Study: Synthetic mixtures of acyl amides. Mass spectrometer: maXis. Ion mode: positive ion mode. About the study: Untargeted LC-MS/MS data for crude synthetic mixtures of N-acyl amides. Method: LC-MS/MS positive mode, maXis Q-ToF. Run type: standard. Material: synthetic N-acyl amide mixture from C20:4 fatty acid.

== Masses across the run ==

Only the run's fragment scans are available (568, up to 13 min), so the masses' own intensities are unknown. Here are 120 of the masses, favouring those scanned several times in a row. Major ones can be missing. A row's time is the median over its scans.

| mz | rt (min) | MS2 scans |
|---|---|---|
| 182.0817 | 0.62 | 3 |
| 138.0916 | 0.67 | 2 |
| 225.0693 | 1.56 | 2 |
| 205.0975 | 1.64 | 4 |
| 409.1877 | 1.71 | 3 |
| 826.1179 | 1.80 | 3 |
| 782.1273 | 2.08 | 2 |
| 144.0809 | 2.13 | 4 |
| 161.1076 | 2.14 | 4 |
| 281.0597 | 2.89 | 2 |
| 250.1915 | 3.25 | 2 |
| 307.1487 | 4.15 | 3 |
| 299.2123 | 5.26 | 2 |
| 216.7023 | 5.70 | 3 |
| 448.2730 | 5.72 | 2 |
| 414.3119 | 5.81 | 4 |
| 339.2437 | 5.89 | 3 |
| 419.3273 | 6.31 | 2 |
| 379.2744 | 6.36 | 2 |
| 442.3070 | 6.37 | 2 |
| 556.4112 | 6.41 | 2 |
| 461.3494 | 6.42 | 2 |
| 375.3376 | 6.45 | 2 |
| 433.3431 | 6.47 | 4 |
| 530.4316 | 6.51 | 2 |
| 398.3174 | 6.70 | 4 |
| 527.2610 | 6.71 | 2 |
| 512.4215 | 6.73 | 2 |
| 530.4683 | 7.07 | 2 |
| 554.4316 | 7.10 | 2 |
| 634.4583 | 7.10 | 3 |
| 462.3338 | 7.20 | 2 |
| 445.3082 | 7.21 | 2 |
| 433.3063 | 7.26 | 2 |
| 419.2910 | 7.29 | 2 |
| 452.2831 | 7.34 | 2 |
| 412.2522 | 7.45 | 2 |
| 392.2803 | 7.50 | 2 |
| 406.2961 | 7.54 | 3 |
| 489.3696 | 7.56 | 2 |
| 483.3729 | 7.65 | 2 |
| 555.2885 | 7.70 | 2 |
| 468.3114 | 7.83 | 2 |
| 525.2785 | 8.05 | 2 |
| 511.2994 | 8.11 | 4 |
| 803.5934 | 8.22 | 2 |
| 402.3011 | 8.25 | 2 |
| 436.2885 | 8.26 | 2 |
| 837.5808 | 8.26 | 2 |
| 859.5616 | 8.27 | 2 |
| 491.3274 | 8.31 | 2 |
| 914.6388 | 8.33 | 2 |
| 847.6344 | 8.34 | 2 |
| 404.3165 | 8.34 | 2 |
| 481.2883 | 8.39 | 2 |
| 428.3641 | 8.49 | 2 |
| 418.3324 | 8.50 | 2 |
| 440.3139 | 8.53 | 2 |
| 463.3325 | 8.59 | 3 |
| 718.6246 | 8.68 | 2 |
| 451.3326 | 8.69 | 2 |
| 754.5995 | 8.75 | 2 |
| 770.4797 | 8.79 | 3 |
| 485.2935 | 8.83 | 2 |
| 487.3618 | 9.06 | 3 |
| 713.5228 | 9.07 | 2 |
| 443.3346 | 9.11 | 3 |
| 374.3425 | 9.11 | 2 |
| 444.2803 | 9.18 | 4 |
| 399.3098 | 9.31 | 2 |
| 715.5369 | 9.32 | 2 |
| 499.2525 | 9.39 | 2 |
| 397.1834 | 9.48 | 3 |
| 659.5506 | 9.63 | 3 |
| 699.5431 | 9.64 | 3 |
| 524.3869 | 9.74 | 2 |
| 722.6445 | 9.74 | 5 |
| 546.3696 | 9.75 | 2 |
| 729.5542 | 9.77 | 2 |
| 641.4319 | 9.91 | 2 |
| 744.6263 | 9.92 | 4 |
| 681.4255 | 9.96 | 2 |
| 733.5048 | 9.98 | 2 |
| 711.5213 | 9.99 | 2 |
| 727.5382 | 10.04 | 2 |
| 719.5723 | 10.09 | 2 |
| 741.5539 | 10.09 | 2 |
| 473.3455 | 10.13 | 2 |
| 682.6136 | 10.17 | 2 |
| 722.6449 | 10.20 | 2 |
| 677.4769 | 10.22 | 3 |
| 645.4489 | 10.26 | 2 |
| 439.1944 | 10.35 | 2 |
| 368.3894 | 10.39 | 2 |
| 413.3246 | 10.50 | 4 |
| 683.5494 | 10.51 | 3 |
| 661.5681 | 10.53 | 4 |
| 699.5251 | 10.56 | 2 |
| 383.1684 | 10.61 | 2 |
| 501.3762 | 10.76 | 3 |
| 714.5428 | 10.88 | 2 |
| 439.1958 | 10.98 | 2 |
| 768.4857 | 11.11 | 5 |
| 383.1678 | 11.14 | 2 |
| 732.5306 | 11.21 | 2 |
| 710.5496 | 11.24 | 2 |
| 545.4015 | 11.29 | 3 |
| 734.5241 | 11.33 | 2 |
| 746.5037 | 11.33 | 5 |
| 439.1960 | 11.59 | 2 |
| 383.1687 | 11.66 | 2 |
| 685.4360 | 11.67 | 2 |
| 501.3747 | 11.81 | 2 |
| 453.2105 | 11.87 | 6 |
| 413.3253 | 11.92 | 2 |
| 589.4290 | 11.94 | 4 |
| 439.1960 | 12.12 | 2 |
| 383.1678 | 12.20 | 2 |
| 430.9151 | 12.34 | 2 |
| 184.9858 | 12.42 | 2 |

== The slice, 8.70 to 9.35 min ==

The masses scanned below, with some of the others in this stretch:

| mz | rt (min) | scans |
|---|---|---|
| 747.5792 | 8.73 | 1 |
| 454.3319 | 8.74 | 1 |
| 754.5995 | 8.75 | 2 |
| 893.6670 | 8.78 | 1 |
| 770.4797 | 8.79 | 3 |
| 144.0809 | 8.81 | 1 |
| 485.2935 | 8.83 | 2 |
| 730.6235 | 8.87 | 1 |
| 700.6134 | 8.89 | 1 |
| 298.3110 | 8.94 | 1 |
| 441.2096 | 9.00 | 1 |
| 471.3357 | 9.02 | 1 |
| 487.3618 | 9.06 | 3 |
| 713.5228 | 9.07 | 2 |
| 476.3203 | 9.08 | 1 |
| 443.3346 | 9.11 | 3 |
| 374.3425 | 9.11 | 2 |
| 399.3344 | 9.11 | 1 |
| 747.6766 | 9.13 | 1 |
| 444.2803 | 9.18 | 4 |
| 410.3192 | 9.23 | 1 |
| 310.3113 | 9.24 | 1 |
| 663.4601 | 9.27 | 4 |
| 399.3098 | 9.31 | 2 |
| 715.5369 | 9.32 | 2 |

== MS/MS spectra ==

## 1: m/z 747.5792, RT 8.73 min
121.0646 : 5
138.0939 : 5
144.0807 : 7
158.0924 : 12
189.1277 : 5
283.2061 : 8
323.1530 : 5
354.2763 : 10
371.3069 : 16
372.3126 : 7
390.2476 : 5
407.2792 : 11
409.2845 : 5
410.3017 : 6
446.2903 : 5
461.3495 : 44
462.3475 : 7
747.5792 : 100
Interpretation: Fragments with one fitting formula: 158.0924 C6H12N3O2+, 121.0646 C8H9O+.

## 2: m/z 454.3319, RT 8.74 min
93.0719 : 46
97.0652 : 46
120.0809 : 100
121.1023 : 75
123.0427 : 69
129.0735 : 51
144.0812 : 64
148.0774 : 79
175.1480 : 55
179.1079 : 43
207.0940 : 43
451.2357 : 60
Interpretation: Tentative composition C29H44NO3+.

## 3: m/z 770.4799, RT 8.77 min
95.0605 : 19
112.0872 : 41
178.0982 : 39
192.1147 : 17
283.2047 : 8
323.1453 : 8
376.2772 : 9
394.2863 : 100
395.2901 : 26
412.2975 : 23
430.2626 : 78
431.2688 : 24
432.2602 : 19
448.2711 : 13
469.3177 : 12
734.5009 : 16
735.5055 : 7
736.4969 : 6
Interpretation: Losses from the precursor: HCl to 734.5009. Fragments with one fitting formula: 112.0872 C5H10N3+, 95.0605 C5H7N2+.

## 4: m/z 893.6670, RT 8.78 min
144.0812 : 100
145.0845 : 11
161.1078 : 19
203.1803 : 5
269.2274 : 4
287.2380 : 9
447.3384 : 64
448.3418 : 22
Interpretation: The ion at 447.3384 would be the monomer if this is a proton-bound dimer. Fragments with one fitting formula: 161.1078 C10H13N2+.

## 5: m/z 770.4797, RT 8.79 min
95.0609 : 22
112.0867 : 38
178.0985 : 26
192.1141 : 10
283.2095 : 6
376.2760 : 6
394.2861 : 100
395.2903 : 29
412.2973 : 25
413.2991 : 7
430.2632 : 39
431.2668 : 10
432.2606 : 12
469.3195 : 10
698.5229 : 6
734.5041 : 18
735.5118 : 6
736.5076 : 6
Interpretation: Losses from the precursor: HCl to 734.5041. Fragments with one fitting formula: 112.0867 C5H10N3+, 95.0609 C5H7N2+.

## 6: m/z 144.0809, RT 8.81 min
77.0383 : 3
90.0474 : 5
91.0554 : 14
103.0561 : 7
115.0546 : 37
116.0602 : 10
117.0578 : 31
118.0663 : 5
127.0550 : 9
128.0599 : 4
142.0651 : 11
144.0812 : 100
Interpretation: The ion is C10H10N+. Confidence 1.00.
Peak formulas, by exact mass: 77.0383 C6H5+ (C4H5N lost); 90.0474 C7H6+•; 115.0546 C9H7+ (CH3N lost); 117.0578 C8H7N+•; 118.0663 C8H8N+ (C2H2 lost); 127.0550 C10H7+ (NH3 lost)

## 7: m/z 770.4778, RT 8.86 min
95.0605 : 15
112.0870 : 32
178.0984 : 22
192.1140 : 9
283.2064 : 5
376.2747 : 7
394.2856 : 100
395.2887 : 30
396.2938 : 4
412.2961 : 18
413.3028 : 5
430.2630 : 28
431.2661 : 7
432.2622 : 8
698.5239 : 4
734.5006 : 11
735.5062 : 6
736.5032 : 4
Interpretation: Losses from the precursor: HCl to 734.5006. Fragments with one fitting formula: 112.0870 C5H10N3+, 95.0605 C5H7N2+.

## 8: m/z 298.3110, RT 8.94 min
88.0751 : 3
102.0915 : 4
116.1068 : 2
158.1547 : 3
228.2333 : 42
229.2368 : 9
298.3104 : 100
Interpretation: Ion C19H40NO+, likely [M+H]+ of C19H39NO; structure open. Confidence 0.99. Likely class: Fatty Acyls.
Structure candidates for C19H39NO [M+H]+, most likely first: 0.18 amylamine-C14:0, CCCCCCCCCCCCCC(=O)NCCCCC; 0.10 CCCCCCCCCCCCCC(=O)NCC(C)CC (in silico); 0.04 3-methylbutan-1-amine tetradecanoyl chloride, CCCCCCCCCCCCCC(=O)NCCC(C)C; 0.68 something else
Peak formulas, by exact mass: 88.0751 C4H10NO+; 102.0915 C5H12NO+ (C14H28 lost); 116.1068 C6H14NO+ (C13H26 lost); 158.1547 C9H20NO+ (C10H20 lost); 228.2333 C14H30NO+ (C5H10 lost); 298.3104 precursor

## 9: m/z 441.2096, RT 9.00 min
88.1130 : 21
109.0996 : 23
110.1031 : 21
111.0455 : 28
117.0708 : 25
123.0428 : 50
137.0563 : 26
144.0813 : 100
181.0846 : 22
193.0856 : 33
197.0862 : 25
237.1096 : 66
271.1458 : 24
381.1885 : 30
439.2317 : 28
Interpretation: Losses from the precursor: C2H4O2 to 381.1885.

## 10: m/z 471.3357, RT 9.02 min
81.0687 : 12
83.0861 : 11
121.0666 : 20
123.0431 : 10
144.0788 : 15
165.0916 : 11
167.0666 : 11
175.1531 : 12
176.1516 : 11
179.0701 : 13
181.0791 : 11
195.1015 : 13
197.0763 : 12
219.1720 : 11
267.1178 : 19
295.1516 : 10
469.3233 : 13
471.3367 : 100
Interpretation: Tentative composition C30H44N2NaO+. This ion alone may not settle the call.

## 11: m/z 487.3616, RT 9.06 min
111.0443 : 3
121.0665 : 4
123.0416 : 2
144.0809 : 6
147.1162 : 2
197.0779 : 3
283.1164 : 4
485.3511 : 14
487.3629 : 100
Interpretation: Fragments with one fitting formula: 111.0443 C6H7O2+.

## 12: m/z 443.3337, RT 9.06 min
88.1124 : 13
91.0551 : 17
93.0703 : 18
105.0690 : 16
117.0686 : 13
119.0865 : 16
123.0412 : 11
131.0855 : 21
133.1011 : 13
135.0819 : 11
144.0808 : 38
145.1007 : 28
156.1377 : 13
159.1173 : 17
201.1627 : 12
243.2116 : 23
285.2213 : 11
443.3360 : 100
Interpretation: Fragments with one fitting formula: 159.1173 C12H15+, 145.1007 C11H13+, 133.1011 C10H13+, 131.0855 C10H11+, 93.0703 C7H9+, 88.1124 C5H14N+.

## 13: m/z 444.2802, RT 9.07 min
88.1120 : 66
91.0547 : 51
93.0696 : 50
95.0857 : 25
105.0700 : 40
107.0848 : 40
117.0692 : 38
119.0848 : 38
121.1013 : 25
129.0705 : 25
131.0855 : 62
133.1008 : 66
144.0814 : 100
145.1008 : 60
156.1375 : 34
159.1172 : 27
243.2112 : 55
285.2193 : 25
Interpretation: Fragments with one fitting formula: 159.1172 C12H15+, 145.1008 C11H13+, 133.1008 C10H13+, 131.0855 C10H11+, 129.0705 C10H9+, 121.1013 C9H13+, 105.0700 C8H9+, 95.0857 C7H11+, 93.0696 C7H9+, 91.0547 C7H7+, 88.1120 C5H14N+. Commonly read as 91.0547 (benzyl or tropylium), though other structures fit.

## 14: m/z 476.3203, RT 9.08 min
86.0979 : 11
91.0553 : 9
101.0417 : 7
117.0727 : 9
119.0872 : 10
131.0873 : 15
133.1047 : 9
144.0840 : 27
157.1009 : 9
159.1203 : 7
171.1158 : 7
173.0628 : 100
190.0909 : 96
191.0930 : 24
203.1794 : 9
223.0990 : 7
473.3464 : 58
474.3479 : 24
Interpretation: Tentative composition C28H46NO3S+.

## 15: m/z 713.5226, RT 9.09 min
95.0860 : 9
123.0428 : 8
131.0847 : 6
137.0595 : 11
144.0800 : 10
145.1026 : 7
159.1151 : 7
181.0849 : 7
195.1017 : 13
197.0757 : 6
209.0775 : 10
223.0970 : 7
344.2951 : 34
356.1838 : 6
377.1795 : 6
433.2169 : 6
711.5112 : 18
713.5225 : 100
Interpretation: Fragments with one fitting formula: 95.0860 C7H11+.

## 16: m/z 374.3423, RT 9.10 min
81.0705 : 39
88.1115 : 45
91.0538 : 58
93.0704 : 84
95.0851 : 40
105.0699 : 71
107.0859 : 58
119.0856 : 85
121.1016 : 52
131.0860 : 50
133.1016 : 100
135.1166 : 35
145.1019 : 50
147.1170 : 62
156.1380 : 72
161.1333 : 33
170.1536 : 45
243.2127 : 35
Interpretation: The ion is C25H44NO+. Confidence 1.00.
Peak formulas, by exact mass: 81.0705 C6H9+; 88.1115 C5H14N+; 91.0538 C7H7+; 93.0704 C7H9+; 95.0851 C7H11+; 105.0699 C8H9+; 107.0859 C8H11+; 119.0856 C9H11+; 121.1016 C9H13+; 131.0860 C10H11+; 133.1016 C10H13+; 135.1166 C10H15+; 145.1019 C11H13+; 147.1170 C11H15+; 156.1380 C9H18NO+; 161.1333 C12H17+; 170.1536 C10H20NO+

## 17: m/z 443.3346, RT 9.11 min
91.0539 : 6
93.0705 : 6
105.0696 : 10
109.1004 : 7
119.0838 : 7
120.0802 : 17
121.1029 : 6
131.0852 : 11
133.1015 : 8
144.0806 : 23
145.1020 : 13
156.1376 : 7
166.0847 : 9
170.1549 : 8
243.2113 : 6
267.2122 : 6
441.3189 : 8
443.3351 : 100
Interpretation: Fragments with one fitting formula: 133.1015 C10H13+, 131.0852 C10H11+, 105.0696 C8H9+, 93.0705 C7H9+, 91.0539 C7H7+. Commonly read as 91.0539 (benzyl or tropylium), though other structures fit.

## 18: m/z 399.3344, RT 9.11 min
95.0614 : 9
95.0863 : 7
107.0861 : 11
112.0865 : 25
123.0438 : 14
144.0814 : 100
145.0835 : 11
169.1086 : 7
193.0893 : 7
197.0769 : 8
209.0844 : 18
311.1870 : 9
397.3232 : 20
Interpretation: Fragments with one fitting formula: 169.1086 C7H13N4O+, 123.0438 C7H7O2+, 112.0865 C5H10N3+, 107.0861 C8H11+, 95.0863 C7H11+. Ranked ion formulas (unconfirmed): C21H43N4O3+ 0.14.

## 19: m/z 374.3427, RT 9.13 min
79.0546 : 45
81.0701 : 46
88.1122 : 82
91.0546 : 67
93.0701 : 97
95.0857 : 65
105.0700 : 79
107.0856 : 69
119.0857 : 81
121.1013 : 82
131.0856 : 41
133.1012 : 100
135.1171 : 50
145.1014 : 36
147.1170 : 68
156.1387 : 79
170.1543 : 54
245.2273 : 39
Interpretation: The ion is C25H44NO+. Confidence 1.00. Likely class: Fatty Acyls.
Peak formulas, by exact mass: 79.0546 C6H7+; 81.0701 C6H9+; 88.1122 C5H14N+; 91.0546 C7H7+; 93.0701 C7H9+; 95.0857 C7H11+; 105.0700 C8H9+; 107.0856 C8H11+; 119.0857 C9H11+; 121.1013 C9H13+; 131.0856 C10H11+; 133.1012 C10H13+; 135.1171 C10H15+; 145.1014 C11H13+; 147.1170 C11H15+; 156.1387 C9H18NO+; 170.1543 C10H20NO+; 245.2273 C18H29+ (C7H15NO lost)

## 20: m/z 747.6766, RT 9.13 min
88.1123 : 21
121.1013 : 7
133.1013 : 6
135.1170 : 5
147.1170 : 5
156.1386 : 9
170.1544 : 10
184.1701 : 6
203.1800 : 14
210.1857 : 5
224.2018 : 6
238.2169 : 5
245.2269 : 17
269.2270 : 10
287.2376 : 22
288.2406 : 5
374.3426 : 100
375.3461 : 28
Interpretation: Tentative composition C50H87N2O2+. This ion alone may not settle the call. Confidence 0.73.
Peak formulas, by exact mass: 88.1123 C5H14N+; 121.1013 C9H13+; 133.1013 C10H13+; 135.1170 C10H15+; 147.1170 C11H15+; 156.1386 C9H18NO+; 170.1544 C10H20NO+; 184.1701 C11H22NO+; 203.1800 C15H23+; 210.1857 C13H24NO+; 224.2018 C14H26NO+; 238.2169 C15H28NO+; 245.2269 C18H29+; 269.2270 C20H29+; 287.2376 C20H31O+; 374.3426 C25H44NO+

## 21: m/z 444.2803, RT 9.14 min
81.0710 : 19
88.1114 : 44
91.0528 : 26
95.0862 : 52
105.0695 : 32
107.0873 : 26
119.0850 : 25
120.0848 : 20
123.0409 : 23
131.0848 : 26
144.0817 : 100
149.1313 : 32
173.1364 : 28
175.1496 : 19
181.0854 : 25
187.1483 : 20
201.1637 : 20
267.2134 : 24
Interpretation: Fragments with one fitting formula: 105.0695 C8H9+, 95.0862 C7H11+.

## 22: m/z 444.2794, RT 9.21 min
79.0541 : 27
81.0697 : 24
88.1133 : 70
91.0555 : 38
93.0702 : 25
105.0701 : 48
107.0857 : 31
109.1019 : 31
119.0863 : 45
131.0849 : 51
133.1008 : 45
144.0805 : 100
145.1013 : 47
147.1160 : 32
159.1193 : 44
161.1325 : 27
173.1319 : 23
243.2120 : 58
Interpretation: Fragments with one fitting formula: 161.1325 C12H17+, 145.1013 C11H13+, 133.1008 C10H13+, 119.0863 C9H11+, 109.1019 C8H13+, 107.0857 C8H11+, 105.0701 C8H9+, 93.0702 C7H9+, 81.0697 C6H9+, 79.0541 C6H7+.

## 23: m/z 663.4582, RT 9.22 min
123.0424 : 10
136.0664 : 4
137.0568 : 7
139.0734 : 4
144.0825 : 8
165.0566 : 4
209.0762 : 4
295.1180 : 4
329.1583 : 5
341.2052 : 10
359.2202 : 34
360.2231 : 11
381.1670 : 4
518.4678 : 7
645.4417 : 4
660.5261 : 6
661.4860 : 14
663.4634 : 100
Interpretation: Tentative composition C40H64NaO6+. A better scan would help confirm this.

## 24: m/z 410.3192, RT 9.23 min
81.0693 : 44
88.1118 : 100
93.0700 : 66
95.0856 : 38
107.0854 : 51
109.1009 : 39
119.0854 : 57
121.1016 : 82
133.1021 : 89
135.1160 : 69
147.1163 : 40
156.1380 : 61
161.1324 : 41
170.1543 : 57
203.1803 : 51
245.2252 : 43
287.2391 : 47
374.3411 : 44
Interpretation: Fragments with one fitting formula: 170.1543 C10H20NO+, 161.1324 C12H17+, 121.1016 C9H13+, 119.0854 C9H11+, 109.1009 C8H13+, 107.0854 C8H11+, 95.0856 C7H11+, 93.0700 C7H9+, 88.1118 C5H14N+.

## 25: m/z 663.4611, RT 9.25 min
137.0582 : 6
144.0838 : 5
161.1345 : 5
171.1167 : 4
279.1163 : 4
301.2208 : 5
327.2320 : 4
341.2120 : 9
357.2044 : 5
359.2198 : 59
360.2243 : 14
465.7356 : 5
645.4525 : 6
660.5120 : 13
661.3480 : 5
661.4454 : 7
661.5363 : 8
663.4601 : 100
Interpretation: Tentative composition C40H64NaO6+. Confidence 0.87.
Peak formulas, by exact mass: 137.0582 C6H10NaO2+; 171.1167 C13H15+; 279.1163 C22H15+; 327.2320 C22H31O2+; 341.2120 C22H29O3+; 357.2044 C20H30NaO4+; 359.2198 C20H32NaO4+; 663.4601 precursor

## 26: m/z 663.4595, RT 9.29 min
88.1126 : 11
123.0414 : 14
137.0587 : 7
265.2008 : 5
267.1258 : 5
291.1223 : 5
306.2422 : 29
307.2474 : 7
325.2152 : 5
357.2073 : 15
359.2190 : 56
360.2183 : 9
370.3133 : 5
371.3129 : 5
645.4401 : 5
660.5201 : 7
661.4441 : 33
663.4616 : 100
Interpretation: Tentative composition C40H64NaO6+. A better scan would help confirm this.

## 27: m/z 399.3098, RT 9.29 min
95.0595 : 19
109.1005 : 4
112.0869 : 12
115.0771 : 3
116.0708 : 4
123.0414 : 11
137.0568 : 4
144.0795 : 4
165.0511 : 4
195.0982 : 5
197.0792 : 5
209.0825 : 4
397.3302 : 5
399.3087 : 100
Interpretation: Fragments with one fitting formula: 116.0708 C5H10NO2+, 112.0869 C5H10N3+.

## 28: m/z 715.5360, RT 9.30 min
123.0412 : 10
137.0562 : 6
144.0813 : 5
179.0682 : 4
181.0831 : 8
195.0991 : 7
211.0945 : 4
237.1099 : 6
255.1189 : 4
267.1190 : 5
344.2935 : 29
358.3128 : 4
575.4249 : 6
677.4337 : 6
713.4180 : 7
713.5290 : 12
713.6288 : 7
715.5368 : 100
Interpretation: No confident match or formula.

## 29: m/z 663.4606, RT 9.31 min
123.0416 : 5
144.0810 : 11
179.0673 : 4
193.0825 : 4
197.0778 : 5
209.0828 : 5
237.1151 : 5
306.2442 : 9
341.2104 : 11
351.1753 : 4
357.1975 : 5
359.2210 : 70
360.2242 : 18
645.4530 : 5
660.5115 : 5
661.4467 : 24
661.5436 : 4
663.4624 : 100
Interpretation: Tentative composition C40H64NaO6+. A better scan would help confirm this. Confidence 0.85.
Peak formulas, by exact mass: 123.0416 C5H8NaO2+; 179.0673 C8H12NaO3+; 197.0778 C8H14NaO4+; 663.4624 precursor

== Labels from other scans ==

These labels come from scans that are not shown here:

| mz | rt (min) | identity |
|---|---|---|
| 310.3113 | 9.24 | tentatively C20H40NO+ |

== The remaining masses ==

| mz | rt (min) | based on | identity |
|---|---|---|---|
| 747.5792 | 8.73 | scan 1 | no label |
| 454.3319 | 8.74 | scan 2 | tentatively C29H44NO3+ |
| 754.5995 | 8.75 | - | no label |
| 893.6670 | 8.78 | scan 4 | no label |
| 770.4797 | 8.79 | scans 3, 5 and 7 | no label |
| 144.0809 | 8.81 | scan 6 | C10H10N+ |
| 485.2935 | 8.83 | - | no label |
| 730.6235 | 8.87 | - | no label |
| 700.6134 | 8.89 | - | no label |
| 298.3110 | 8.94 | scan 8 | probably C19H39NO [M+H]+ |
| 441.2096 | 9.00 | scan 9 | no label |
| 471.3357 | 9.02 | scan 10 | tentatively C30H44N2NaO+ |
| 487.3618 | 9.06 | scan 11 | no label |
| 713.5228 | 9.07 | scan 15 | no label |
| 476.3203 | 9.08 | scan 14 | tentatively C28H46NO3S+ |
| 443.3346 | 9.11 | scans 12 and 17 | no label |
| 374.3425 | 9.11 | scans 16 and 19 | C25H44NO+ |
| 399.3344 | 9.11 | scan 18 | no label |
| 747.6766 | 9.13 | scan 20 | tentatively C50H87N2O2+ |
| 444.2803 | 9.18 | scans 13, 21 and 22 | no label |
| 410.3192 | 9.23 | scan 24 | no label |
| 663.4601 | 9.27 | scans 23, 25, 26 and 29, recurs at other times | tentatively C40H64NaO6+ (perhaps background, or a peak's tail) |
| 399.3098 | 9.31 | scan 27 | no label |
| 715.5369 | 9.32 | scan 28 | no label |